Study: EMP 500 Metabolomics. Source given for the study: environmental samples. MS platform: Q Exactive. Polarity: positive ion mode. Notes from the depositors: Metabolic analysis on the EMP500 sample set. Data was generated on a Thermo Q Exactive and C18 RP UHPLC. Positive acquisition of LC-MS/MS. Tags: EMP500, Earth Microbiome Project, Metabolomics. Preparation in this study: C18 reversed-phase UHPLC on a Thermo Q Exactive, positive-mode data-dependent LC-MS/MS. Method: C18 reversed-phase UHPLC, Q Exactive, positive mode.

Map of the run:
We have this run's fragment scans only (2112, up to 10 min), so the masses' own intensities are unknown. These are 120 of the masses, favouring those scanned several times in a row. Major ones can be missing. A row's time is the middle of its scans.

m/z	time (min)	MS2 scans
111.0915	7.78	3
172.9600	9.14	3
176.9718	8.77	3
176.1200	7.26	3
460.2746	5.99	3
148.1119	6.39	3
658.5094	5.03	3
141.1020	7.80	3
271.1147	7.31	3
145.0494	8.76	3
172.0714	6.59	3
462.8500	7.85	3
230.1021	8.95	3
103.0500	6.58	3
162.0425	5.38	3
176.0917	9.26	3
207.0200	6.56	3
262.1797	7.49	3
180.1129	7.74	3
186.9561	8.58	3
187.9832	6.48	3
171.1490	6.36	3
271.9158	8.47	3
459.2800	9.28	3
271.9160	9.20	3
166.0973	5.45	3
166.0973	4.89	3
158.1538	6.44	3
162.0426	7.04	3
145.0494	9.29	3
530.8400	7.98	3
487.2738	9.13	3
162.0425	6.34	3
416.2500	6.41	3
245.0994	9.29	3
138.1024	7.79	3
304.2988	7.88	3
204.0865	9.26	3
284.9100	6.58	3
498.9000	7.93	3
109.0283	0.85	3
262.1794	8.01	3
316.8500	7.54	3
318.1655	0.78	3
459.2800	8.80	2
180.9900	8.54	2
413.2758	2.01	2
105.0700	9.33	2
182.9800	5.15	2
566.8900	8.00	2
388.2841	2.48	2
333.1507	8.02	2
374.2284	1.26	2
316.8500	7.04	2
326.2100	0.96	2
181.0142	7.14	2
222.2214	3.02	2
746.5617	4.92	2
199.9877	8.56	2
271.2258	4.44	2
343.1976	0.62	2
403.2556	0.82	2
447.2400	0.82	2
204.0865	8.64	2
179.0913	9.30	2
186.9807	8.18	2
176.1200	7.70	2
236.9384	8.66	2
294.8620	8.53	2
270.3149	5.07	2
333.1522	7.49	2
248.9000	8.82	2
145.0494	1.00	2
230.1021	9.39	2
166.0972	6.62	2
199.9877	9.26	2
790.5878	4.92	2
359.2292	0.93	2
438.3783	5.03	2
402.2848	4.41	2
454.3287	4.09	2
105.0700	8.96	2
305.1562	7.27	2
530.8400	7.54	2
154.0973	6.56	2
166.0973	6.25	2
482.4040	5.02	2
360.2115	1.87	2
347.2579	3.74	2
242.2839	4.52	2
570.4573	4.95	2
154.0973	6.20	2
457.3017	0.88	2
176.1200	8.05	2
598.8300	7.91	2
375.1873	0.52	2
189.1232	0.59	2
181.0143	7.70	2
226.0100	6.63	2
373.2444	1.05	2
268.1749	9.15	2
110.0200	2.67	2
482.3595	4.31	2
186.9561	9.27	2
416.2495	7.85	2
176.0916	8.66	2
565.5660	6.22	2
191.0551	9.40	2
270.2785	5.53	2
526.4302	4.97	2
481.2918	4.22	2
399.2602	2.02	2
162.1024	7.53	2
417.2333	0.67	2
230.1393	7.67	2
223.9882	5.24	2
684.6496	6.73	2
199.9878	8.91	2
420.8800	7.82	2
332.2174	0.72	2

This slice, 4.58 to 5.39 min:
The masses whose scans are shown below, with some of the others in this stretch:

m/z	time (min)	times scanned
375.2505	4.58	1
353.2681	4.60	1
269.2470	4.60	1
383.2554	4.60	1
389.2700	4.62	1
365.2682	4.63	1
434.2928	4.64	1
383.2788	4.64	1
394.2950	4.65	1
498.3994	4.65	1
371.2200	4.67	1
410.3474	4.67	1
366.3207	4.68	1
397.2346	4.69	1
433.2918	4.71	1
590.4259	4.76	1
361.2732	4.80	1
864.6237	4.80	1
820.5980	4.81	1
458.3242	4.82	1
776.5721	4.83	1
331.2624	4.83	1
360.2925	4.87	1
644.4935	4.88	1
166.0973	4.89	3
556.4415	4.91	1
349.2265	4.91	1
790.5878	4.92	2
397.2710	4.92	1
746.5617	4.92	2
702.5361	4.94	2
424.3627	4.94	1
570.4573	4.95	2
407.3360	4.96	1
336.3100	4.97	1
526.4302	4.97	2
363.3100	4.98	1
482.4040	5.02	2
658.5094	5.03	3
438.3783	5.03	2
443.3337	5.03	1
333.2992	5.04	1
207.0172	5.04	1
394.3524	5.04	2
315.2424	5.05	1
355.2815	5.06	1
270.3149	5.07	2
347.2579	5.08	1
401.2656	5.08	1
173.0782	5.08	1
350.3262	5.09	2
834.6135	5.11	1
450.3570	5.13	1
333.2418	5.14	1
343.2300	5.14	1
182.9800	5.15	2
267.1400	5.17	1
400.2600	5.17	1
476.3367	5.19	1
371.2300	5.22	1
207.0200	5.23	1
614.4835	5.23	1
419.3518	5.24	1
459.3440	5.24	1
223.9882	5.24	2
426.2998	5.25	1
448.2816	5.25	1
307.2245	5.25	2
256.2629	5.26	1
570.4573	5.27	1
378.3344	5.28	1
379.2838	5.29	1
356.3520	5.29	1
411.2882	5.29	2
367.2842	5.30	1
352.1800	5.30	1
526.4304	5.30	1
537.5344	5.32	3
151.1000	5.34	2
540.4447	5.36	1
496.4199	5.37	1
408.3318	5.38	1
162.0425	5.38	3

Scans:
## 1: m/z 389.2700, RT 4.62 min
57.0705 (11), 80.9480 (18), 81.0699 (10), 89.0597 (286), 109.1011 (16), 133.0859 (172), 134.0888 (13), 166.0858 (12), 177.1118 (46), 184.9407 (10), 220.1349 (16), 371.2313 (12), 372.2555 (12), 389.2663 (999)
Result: Ion formula probably C24H37O4+. A better scan would help confirm this.
Annotated peaks: 389.2663 C24H37O4+ (precursor); 109.1011 C8H13+

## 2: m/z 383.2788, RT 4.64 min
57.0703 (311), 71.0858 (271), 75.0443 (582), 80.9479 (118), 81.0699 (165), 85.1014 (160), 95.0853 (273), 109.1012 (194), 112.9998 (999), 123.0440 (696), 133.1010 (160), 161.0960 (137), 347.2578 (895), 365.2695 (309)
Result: C22H39O5+; most likely C22H38O5 as [M+H]+. No structure assigned.
Annotated peaks: 365.2695 C22H37O4+; 347.2578 C22H35O3+; 161.0960 C11H13O+; 133.1010 C10H13+; 123.0440 C7H7O2+; 109.1012 C8H13+; 95.0853 C7H11+; 85.1014 C6H13+; 81.0699 C6H9+; 75.0443 C3H7O2+; 71.0858 C5H11+; 57.0703 C4H9+
Candidates for C22H38O5 [M+H]+, with the chance of each: CCC(C)CCCCCCCCCCCCC(=O)C1=C(O)C(CO)OC1=O 44%; CCCCCCCCCCCCCCCC(O)=C1C(=O)CC(CO)OC1=O 8%; none of these 48%

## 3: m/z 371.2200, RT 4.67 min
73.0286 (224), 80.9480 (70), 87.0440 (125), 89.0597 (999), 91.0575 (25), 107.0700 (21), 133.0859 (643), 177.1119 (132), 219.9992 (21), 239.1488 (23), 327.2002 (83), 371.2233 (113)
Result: C23H31O4+; most likely C23H30O4 as [M+H]+. No structure assigned. A better scan would help confirm this.
Annotated peaks: 371.2233 C23H31O4+ (precursor); 87.0440 C4H7O2+; 73.0286 C3H5O2+

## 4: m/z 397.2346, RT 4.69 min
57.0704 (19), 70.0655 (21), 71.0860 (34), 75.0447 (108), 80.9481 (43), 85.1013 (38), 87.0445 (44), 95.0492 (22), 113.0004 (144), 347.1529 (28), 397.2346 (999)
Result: Small ions: 95.0492 C6H7O+, 87.0445 C4H7O2+, 85.1013 C6H13+, 75.0447 C3H7O2+, 71.0860 C5H11+, 70.0655 C4H8N+, 57.0704 C4H9+.

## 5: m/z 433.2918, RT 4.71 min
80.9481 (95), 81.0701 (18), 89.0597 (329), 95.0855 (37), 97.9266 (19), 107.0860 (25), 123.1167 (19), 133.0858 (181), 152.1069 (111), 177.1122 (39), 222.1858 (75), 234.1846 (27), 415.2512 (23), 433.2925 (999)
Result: Ion formula probably C24H42NaO5+.
Annotated peaks: 433.2925 C24H42NaO5+ (precursor); 123.1167 C9H15+; 107.0860 C8H11+; 95.0855 C7H11+; 81.0701 C6H9+

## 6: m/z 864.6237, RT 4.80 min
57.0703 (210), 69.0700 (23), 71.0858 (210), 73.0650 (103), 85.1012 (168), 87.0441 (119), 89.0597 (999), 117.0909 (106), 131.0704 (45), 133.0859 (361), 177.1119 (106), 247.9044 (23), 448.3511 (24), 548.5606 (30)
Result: C42H90NO16+; most likely C42H86O16 as [M+NH4]+. No structure assigned. Class: Organooxygen compounds.
Annotated peaks: 177.1119 C8H17O4+; 133.0859 C6H13O3+; 131.0704 C6H11O3+; 117.0909 C6H13O2+; 89.0597 C4H9O2+; 87.0441 C4H7O2+; 85.1012 C6H13+; 73.0650 C4H9O+; 71.0858 C5H11+; 57.0703 C4H9+

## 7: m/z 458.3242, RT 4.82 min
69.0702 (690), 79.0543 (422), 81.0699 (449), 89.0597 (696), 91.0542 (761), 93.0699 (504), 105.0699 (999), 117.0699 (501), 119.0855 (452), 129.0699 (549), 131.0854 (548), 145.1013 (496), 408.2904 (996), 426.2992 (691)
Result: Mass differences fit CH4O to 426.2992. Small ions: 145.1013 C11H13+, 131.0854 C10H11+, 129.0699 C10H9+, 119.0855 C9H11+, 117.0699 C9H9+, 105.0699 C8H9+, 93.0699 C7H9+, 91.0542 C7H7+, 89.0597 C4H9O2+, 81.0699 C6H9+, 79.0543 C6H7+, 69.0702 C5H9+. Commonly read as 91.0542 (benzyl or tropylium), 89.0597 (polyethylene glycol unit), though other structures fit.

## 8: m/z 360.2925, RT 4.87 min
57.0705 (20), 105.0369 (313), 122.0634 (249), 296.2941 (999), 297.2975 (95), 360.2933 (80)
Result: C20H42NO2S+; most likely C20H41NO2S as [M+H]+. No structure assigned.
Annotated peaks: 360.2933 C20H42NO2S+ (precursor); 296.2941 C19H38NO+; 122.0634 C4H12NOS+; 105.0369 C4H9OS+

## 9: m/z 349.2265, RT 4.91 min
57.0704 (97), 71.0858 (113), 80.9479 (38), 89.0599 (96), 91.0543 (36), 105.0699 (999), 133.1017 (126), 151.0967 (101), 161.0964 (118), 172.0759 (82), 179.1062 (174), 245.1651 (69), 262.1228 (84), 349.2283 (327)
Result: Tentative formulas, best first: C23H29N2O+ 0.18. Small ions: 133.1017 C10H13+, 105.0699 C8H9+, 89.0599 C4H9O2+, 71.0858 C5H11+, 57.0704 C4H9+.

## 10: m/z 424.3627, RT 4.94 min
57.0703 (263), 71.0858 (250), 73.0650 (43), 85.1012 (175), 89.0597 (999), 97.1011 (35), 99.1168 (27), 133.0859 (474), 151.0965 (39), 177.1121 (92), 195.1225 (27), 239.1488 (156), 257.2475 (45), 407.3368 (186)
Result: [M+NH4]+ of C22H46O6; a weak lead is Laureth-5, CCCCCCCCCCCCOCCOCCOCCOCCOCCO or something close to it. Class: Organooxygen compounds.
Annotated peaks: 407.3368 C22H47O6+; 239.1488 C10H23O6+; 85.1012 C6H13+; 73.0650 C4H9O+; 71.0858 C5H11+; 57.0703 C4H9+

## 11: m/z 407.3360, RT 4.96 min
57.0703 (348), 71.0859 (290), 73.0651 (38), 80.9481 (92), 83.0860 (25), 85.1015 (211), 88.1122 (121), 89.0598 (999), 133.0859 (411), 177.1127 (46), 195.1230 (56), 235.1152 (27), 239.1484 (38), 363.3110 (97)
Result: Comes out with scan 10, and the two masses fit one molecule, C22H46O6, as [M+NH4]+ there and [M+H]+ here. Likely Laureth-5, CCCCCCCCCCCCOCCOCCOCCOCCOCCO or a close isomer (C22H46O6, [M+H]+). Class: Organooxygen compounds.
Annotated peaks: 363.3110 C20H43O5+; 195.1230 C8H19O5+; 85.1015 C6H13+; 71.0859 C5H11+; 57.0703 C4H9+

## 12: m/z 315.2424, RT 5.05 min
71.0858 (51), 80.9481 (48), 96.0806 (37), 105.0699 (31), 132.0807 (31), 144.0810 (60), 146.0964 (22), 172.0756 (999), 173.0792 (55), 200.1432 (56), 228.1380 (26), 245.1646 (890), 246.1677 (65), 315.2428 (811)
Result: Tentative formulas, best first: C20H31N2O+ 0.86. Top candidate: [M+H]+ of C20H30N2O. Assuming C20H31N2O+: assigned ions: 245.1646 C15H21N2O+, 200.1432 C14H18N+, 172.0756 C11H10NO+, 144.0810 C10H10N+, 71.0858 C5H11+.

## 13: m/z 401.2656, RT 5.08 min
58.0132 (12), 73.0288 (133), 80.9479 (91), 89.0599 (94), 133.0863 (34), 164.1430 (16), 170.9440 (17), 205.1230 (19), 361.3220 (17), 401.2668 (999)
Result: [M+K]+ of C20H42O5; a weak lead is 3,6,9,12-Tetraoxatetracosan-1-ol, CCCCCCCCCCCCOCCOCCOCCOCCO or something close to it. Another ion of the same compound would help confirm this.
Annotated peaks: 401.2668 C20H42KO5+ (precursor); 73.0288 C3H5O2+

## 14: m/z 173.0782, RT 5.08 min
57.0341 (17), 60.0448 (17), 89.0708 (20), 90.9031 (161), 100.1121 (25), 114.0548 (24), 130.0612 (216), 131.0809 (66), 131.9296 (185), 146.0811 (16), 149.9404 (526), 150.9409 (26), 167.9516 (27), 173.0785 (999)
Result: Ion formula probably C6H14NaO4+. A better scan would help confirm this.

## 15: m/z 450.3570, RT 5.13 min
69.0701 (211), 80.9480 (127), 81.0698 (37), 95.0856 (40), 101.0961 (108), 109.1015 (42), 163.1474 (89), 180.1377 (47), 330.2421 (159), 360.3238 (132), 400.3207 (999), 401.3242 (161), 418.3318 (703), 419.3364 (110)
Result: Ion formula probably C27H48NO4+.
Annotated peaks: 418.3318 C26H44NO3+; 400.3207 C26H42NO2+; 180.1377 C11H18NO+; 163.1474 C12H19+; 109.1015 C8H13+; 101.0961 C6H13O+; 69.0701 C5H9+

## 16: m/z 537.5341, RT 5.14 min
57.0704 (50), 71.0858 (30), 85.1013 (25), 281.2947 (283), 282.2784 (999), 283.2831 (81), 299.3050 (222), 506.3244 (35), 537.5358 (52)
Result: [M+H]+ of C34H68N2O2; a weak lead is N-[2-(hexadecanoylamino)ethyl]hexadecanamide, CCCCCCCCCCCCCCCC(=O)NCCNC(=O)CCCCCCCCCCCCCCC or something close to it. Class: Fatty Acyls.
Annotated peaks: 537.5358 C34H69N2O2+ (precursor); 299.3050 C18H39N2O+; 282.2784 C18H36NO+; 281.2947 C18H37N2+; 57.0704 C4H9+

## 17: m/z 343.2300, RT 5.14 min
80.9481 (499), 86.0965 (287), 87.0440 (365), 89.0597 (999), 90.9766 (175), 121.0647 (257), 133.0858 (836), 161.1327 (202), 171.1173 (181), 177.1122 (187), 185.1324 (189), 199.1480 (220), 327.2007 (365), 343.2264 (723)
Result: Small ions: 133.0858 C6H13O3+, 121.0647 C8H9O+, 89.0597 C4H9O2+, 87.0440 C4H7O2+, 86.0965 C5H12N+. Commonly read as 133.0858 (polyethylene glycol unit), 89.0597 (polyethylene glycol unit), 86.0965 (leucine or isoleucine immonium), though other structures fit.

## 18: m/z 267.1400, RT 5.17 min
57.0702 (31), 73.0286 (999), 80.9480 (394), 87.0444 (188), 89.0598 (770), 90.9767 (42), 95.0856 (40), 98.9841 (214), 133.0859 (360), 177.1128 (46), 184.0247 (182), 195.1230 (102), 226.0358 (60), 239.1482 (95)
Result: Small ions: 89.0598 C4H9O2+, 87.0444 C4H7O2+, 73.0286 C3H5O2+. Commonly read as 89.0598 (polyethylene glycol unit), though other structures fit.

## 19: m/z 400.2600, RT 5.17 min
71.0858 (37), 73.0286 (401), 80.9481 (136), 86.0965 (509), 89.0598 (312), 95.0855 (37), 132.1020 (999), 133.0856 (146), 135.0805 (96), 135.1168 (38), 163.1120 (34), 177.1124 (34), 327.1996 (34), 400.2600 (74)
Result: Small ions: 135.0805 C9H11O+, 132.1020 C6H14NO2+, 89.0598 C4H9O2+, 86.0965 C5H12N+, 73.0286 C3H5O2+. Commonly read as 89.0598 (polyethylene glycol unit), 86.0965 (leucine or isoleucine immonium), though other structures fit.

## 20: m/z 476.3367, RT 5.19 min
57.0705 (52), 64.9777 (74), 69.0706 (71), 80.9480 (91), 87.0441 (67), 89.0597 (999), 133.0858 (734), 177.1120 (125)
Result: Ion formula probably C28H46NO5+. The call may need more than this one scan.
Annotated peaks: 87.0441 C4H7O2+; 69.0706 C5H9+; 57.0705 C4H9+

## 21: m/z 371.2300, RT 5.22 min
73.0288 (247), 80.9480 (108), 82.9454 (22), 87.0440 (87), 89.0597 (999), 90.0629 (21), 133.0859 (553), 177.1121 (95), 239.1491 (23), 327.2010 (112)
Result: Likely Octaethylene glycol, OCCOCCOCCOCCOCCOCCOCCOCCO or a close isomer (C16H34O9, [M+H]+).
Annotated peaks: 327.2010 C14H31O8+; 177.1121 C8H17O4+; 133.0859 C6H13O3+; 89.0597 C4H9O2+; 87.0440 C4H7O2+; 73.0288 C3H5O2+
Candidates for C16H34O9 [M+H]+, with the chance of each: Octaethylene glycol, OCCOCCOCCOCCOCCOCCOCCOCCO 46%; none of these 54%

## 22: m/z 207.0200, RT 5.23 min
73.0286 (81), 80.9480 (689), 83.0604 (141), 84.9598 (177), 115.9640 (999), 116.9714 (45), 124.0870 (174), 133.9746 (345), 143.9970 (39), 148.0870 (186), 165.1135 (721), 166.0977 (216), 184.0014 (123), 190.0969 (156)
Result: No annotation.

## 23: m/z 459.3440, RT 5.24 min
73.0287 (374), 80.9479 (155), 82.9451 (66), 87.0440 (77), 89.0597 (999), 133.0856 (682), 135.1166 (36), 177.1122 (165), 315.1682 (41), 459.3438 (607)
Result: Tentative formulas, best first: C24H47N2O6+ 0.16. Small ions: 89.0597 C4H9O2+, 87.0440 C4H7O2+, 73.0287 C3H5O2+. Commonly read as 89.0597 (polyethylene glycol unit), though other structures fit.

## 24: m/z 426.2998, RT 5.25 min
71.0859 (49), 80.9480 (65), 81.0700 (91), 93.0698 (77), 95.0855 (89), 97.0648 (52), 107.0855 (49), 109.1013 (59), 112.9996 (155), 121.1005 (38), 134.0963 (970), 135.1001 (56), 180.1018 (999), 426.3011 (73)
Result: C27H40NO3+; most likely C27H39NO3 as [M+H]+. No structure assigned.
Annotated peaks: 426.3011 C27H40NO3+ (precursor); 180.1018 C10H14NO2+; 134.0963 C9H12N+; 109.1013 C8H13+; 107.0855 C8H11+; 97.0648 C6H9O+; 95.0855 C7H11+; 93.0698 C7H9+; 81.0700 C6H9+; 71.0859 C5H11+
Candidates for C27H39NO3 [M+H]+, with the chance of each: Spongidepsin, C#CCCCC1CC(C)CCC(C)CC(C)C(=O)N(C)C(Cc2ccccc2)C(=O)O1 44%; none of these 56%

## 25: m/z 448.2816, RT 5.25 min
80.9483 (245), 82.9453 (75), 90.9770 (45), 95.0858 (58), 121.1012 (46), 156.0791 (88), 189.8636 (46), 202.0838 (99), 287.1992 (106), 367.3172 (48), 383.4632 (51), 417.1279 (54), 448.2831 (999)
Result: Comes out with scan 24, and the two masses fit one molecule, C27H39NO3, as [M+H]+ there and [M+Na]+ here. So this ion is probably C27H39NNaO3+.

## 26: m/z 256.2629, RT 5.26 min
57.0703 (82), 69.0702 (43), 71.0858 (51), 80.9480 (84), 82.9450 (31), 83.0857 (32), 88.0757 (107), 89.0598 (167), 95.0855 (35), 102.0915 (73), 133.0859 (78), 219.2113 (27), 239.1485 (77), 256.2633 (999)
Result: Ion formula C16H34NO+; adduct and structure open. Class: Fatty Acyls.
Annotated peaks: 256.2633 C16H34NO+ (precursor); 102.0915 C5H12NO+; 95.0855 C7H11+; 88.0757 C4H10NO+; 83.0857 C6H11+; 71.0858 C5H11+; 69.0702 C5H9+; 57.0703 C4H9+

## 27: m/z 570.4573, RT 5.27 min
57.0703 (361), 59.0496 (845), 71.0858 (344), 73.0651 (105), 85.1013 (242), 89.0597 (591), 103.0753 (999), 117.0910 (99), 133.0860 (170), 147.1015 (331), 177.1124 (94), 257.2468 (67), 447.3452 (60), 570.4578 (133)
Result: Level 3: related to the [M+NH4]+ ion of Polidocanol, CCCCCCCCCCCCOCCOCCOCCOCCOCCOCCOCCOCCOCCO, with -CH2O (-30.0106 Da). Likely C29H60O9, observed as [M+NH4]+. The scaffold is a hypothesis.
Annotated peaks: 570.4578 C29H64NO9+ (precursor); 257.2468 C16H33O2+; 177.1124 C8H17O4+; 147.1015 C7H15O3+; 133.0860 C6H13O3+; 117.0910 C6H13O2+; 103.0753 C5H11O2+; 89.0597 C4H9O2+; 85.1013 C6H13+; 73.0651 C4H9O+; 71.0858 C5H11+; 59.0496 C3H7O+; 57.0703 C4H9+

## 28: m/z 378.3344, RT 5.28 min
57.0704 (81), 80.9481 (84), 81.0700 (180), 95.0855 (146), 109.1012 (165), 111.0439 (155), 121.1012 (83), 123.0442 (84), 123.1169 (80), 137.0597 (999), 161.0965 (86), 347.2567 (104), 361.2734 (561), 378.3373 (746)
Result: Small ions: 123.1169 C9H15+, 123.0442 C7H7O2+, 121.1012 C9H13+, 109.1012 C8H13+, 95.0855 C7H11+, 81.0700 C6H9+, 57.0704 C4H9+.

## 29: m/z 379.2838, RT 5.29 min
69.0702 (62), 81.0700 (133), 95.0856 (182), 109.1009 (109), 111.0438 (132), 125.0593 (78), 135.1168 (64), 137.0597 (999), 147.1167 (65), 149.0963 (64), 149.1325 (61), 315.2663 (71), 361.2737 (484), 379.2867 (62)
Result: Ion formula C23H39O4+; adduct and structure open.
Annotated peaks: 379.2867 C23H39O4+ (precursor); 361.2737 C23H37O3+; 149.1325 C11H17+; 149.0963 C10H13O+; 147.1167 C11H15+; 137.0597 C8H9O2+; 135.1168 C10H15+; 125.0593 C7H9O2+; 111.0438 C6H7O2+; 109.1009 C8H13+; 95.0856 C7H11+; 81.0700 C6H9+; 69.0702 C5H9+

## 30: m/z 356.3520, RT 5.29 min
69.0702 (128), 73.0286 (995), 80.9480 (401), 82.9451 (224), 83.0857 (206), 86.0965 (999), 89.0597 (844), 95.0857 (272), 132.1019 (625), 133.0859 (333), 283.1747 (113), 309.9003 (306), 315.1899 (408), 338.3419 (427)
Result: Ion formula probably C22H46NO2+. A better scan would help confirm this.
Annotated peaks: 338.3419 C22H44NO+; 132.1019 C6H14NO2+; 95.0857 C7H11+; 86.0965 C5H12N+; 83.0857 C6H11+; 73.0286 C3H5O2+; 69.0702 C5H9+

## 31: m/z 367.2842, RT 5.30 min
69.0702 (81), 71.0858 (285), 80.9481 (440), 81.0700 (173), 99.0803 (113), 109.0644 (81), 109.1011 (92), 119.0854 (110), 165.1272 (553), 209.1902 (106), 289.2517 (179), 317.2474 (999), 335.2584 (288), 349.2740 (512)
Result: Ion formula C22H39O4+; adduct and structure open.
Annotated peaks: 349.2740 C22H37O3+; 335.2584 C21H35O3+; 317.2474 C21H33O2+; 289.2517 C20H33O+; 209.1902 C14H25O+; 165.1272 C11H17O+; 119.0854 C9H11+; 109.1011 C8H13+; 109.0644 C7H9O+; 99.0803 C6H11O+; 81.0700 C6H9+; 71.0858 C5H11+; 69.0702 C5H9+

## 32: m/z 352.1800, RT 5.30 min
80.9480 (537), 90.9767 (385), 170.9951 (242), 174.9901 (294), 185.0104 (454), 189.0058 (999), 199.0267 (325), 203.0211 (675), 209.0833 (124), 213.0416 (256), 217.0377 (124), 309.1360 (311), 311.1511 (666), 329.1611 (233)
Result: Reads as metal adduct ion.

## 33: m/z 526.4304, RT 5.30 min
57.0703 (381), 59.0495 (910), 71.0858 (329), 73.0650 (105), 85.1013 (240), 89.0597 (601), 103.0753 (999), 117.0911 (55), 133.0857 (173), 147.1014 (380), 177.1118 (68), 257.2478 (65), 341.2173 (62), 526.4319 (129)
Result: [M+NH4]+ of C27H56O8; a weak lead is CCCCCCCCCCCCOCCOCCOCCOCCOCCOCCOCCOC or something close to it. Class: Organooxygen compounds.
Annotated peaks: 526.4319 C27H60NO8+ (precursor); 341.2173 C15H33O8+; 257.2478 C16H33O2+; 147.1014 C7H15O3+; 117.0911 C6H13O2+; 103.0753 C5H11O2+; 85.1013 C6H13+; 73.0650 C4H9O+; 71.0858 C5H11+; 59.0495 C3H7O+; 57.0703 C4H9+

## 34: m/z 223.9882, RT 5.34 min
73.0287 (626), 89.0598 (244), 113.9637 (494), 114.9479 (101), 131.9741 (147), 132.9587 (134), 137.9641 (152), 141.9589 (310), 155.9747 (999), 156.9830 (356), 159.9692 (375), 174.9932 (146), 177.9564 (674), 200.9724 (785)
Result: Reads as inorganic or metal-containing ion.

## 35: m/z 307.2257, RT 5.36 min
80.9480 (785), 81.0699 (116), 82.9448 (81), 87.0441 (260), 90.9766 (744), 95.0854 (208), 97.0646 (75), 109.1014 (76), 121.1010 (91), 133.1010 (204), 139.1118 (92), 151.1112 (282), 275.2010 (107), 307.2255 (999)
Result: Ion formula probably C19H31O3+. A better scan would help confirm this.

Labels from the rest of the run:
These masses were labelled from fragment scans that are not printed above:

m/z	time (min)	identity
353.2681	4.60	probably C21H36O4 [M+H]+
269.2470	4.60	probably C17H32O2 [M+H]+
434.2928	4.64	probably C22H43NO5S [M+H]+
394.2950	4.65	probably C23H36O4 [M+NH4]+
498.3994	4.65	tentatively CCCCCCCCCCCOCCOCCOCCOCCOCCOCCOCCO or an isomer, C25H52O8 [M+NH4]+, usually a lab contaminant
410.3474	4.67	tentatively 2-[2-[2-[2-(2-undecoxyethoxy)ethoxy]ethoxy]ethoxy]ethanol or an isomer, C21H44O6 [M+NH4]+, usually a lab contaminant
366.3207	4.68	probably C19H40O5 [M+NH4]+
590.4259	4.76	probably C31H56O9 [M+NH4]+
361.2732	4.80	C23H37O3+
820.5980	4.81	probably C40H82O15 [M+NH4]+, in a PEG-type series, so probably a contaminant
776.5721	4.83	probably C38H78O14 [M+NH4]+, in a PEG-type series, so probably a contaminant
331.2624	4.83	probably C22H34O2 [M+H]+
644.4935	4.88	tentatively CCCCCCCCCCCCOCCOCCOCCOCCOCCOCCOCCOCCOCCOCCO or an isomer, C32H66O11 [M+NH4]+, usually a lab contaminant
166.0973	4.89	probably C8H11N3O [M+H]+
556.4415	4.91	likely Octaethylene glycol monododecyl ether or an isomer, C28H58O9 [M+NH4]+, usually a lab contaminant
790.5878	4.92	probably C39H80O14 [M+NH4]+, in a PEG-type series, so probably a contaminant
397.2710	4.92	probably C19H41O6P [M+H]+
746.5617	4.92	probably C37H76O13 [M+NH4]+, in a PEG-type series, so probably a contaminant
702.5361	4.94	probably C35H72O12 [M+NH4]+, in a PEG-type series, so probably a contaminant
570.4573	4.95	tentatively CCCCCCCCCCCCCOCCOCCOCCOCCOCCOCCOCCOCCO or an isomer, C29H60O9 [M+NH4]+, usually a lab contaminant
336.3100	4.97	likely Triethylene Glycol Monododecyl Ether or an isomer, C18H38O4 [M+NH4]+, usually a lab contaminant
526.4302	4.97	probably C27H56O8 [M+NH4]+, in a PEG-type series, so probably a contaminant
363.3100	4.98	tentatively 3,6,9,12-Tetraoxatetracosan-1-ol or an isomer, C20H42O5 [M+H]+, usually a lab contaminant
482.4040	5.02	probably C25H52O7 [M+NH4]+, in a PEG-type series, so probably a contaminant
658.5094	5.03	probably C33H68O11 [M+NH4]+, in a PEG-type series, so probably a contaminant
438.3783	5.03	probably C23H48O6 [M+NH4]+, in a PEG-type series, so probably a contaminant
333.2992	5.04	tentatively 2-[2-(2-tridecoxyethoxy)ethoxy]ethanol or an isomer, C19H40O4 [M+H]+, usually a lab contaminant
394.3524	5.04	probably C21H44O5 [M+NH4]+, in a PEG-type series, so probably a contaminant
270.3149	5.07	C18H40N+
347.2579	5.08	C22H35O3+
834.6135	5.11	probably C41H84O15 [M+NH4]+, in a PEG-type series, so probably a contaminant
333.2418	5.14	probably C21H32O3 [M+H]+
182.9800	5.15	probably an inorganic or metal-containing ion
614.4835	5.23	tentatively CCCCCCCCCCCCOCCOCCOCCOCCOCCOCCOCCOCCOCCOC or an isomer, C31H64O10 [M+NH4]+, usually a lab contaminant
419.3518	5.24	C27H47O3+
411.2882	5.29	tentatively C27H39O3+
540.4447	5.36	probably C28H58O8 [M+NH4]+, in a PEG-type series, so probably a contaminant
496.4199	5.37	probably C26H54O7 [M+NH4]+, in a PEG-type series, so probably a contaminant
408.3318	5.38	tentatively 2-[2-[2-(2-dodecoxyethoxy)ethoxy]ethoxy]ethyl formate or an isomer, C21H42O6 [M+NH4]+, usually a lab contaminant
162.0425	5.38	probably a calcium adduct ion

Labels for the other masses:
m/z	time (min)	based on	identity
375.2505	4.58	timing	probably [M+Na]+ of the molecule that gives 353.2681 (C21H36O4)
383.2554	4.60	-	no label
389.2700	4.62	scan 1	tentatively C24H37O4+
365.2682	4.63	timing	probably [M+H-H2O]+ of the molecule that gives 383.2788 (C22H38O5)
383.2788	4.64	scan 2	probably C22H38O5 [M+H]+
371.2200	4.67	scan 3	probably C23H30O4 [M+H]+
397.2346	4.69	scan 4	no label
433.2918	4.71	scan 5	tentatively C24H42NaO5+
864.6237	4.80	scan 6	probably C42H86O16 [M+NH4]+, in a PEG-type series, so probably a contaminant
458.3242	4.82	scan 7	no label
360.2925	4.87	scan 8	probably C20H41NO2S [M+H]+
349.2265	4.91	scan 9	no label
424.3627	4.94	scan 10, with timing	probably [M+NH4]+ of the molecule that gives 407.3360 (likely Laureth-5 or an isomer), usually a lab contaminant
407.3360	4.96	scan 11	likely Laureth-5 or an isomer, C22H46O6 [M+H]+, usually a lab contaminant
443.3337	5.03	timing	probably [M+Na]+ of the molecule that gives 438.3783 (C23H48O6), in a PEG-type series, so probably a contaminant
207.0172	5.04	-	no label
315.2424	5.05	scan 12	no label
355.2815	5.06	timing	probably [M+Na]+ of the molecule that gives 333.2992 (tentatively 2-[2-(2-tridecoxyethoxy)ethoxy]ethanol or an isomer), usually a lab contaminant
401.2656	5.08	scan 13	tentatively 3,6,9,12-Tetraoxatetracosan-1-ol or an isomer, C20H42O5 [M+K]+, usually a lab contaminant
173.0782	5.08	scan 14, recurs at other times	tentatively C6H14NaO4+ (perhaps background, or a peak's tail)
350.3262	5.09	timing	probably [M+NH4]+ of the molecule that gives 333.2992 (tentatively 2-[2-(2-tridecoxyethoxy)ethoxy]ethanol or an isomer), usually a lab contaminant
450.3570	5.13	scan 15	tentatively C27H48NO4+
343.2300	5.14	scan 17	no label
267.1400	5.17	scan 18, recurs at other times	no label (perhaps background, or a peak's tail)
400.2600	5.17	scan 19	no label
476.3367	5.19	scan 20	tentatively C28H46NO5+
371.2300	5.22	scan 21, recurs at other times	likely Octaethylene glycol or an isomer, C16H34O9 [M+H]+, usually a lab contaminant (perhaps background, or a peak's tail)
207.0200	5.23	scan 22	no label
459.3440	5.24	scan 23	no label
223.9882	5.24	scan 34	probably an inorganic or metal-containing ion
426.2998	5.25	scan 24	probably C27H39NO3 [M+H]+
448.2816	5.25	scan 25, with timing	probably [M+Na]+ of the molecule that gives 426.2998 (C27H39NO3)
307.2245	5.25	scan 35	tentatively C19H31O3+
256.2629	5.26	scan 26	C16H34NO+
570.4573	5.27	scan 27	probably C29H60O9 [M+NH4]+, in a PEG-type series, so probably a contaminant
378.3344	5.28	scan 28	no label
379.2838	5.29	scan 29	C23H39O4+
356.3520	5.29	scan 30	tentatively C22H46NO2+
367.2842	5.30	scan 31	C22H39O4+
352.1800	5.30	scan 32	probably a metal adduct ion
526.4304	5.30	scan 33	tentatively CCCCCCCCCCCCOCCOCCOCCOCCOCCOCCOCCOC or an isomer, C27H56O8 [M+NH4]+, usually a lab contaminant
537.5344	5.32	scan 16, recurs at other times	tentatively N-[2-(hexadecanoylamino)ethyl]hexadecanamide or an isomer, C34H68N2O2 [M+H]+, usually a lab contaminant (perhaps background, or a peak's tail)
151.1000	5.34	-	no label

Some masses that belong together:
- At 4.60 min, 2 masses probably come from one molecule, C21H36O4: 353.2681 [M+H]+ and 375.2505 [M+Na]+.
- At 4.64 min, 2 masses probably come from one molecule, C22H38O5: 383.2788 [M+H]+ and 365.2682 [M+H-H2O]+.
- At 4.96 min, 2 masses probably come from one molecule, likely Laureth-5 or an isomer (C22H46O6), usually a lab contaminant: 407.3360 [M+H]+ and 424.3627 [M+NH4]+.
- At 5.03 min, 2 masses probably come from one molecule, C23H48O6, in a PEG-type series, so probably a contaminant: 438.3783 [M+NH4]+ and 443.3337 [M+Na]+.
- At 5.04 min, 3 masses probably come from one molecule, tentatively 2-[2-(2-tridecoxyethoxy)ethoxy]ethanol or an isomer (C19H40O4), usually a lab contaminant: 333.2992 [M+H]+, 355.2815 [M+Na]+ and 350.3262 [M+NH4]+.
- At 5.25 min, 2 masses probably come from one molecule, C27H39NO3: 426.2998 [M+H]+ and 448.2816 [M+Na]+.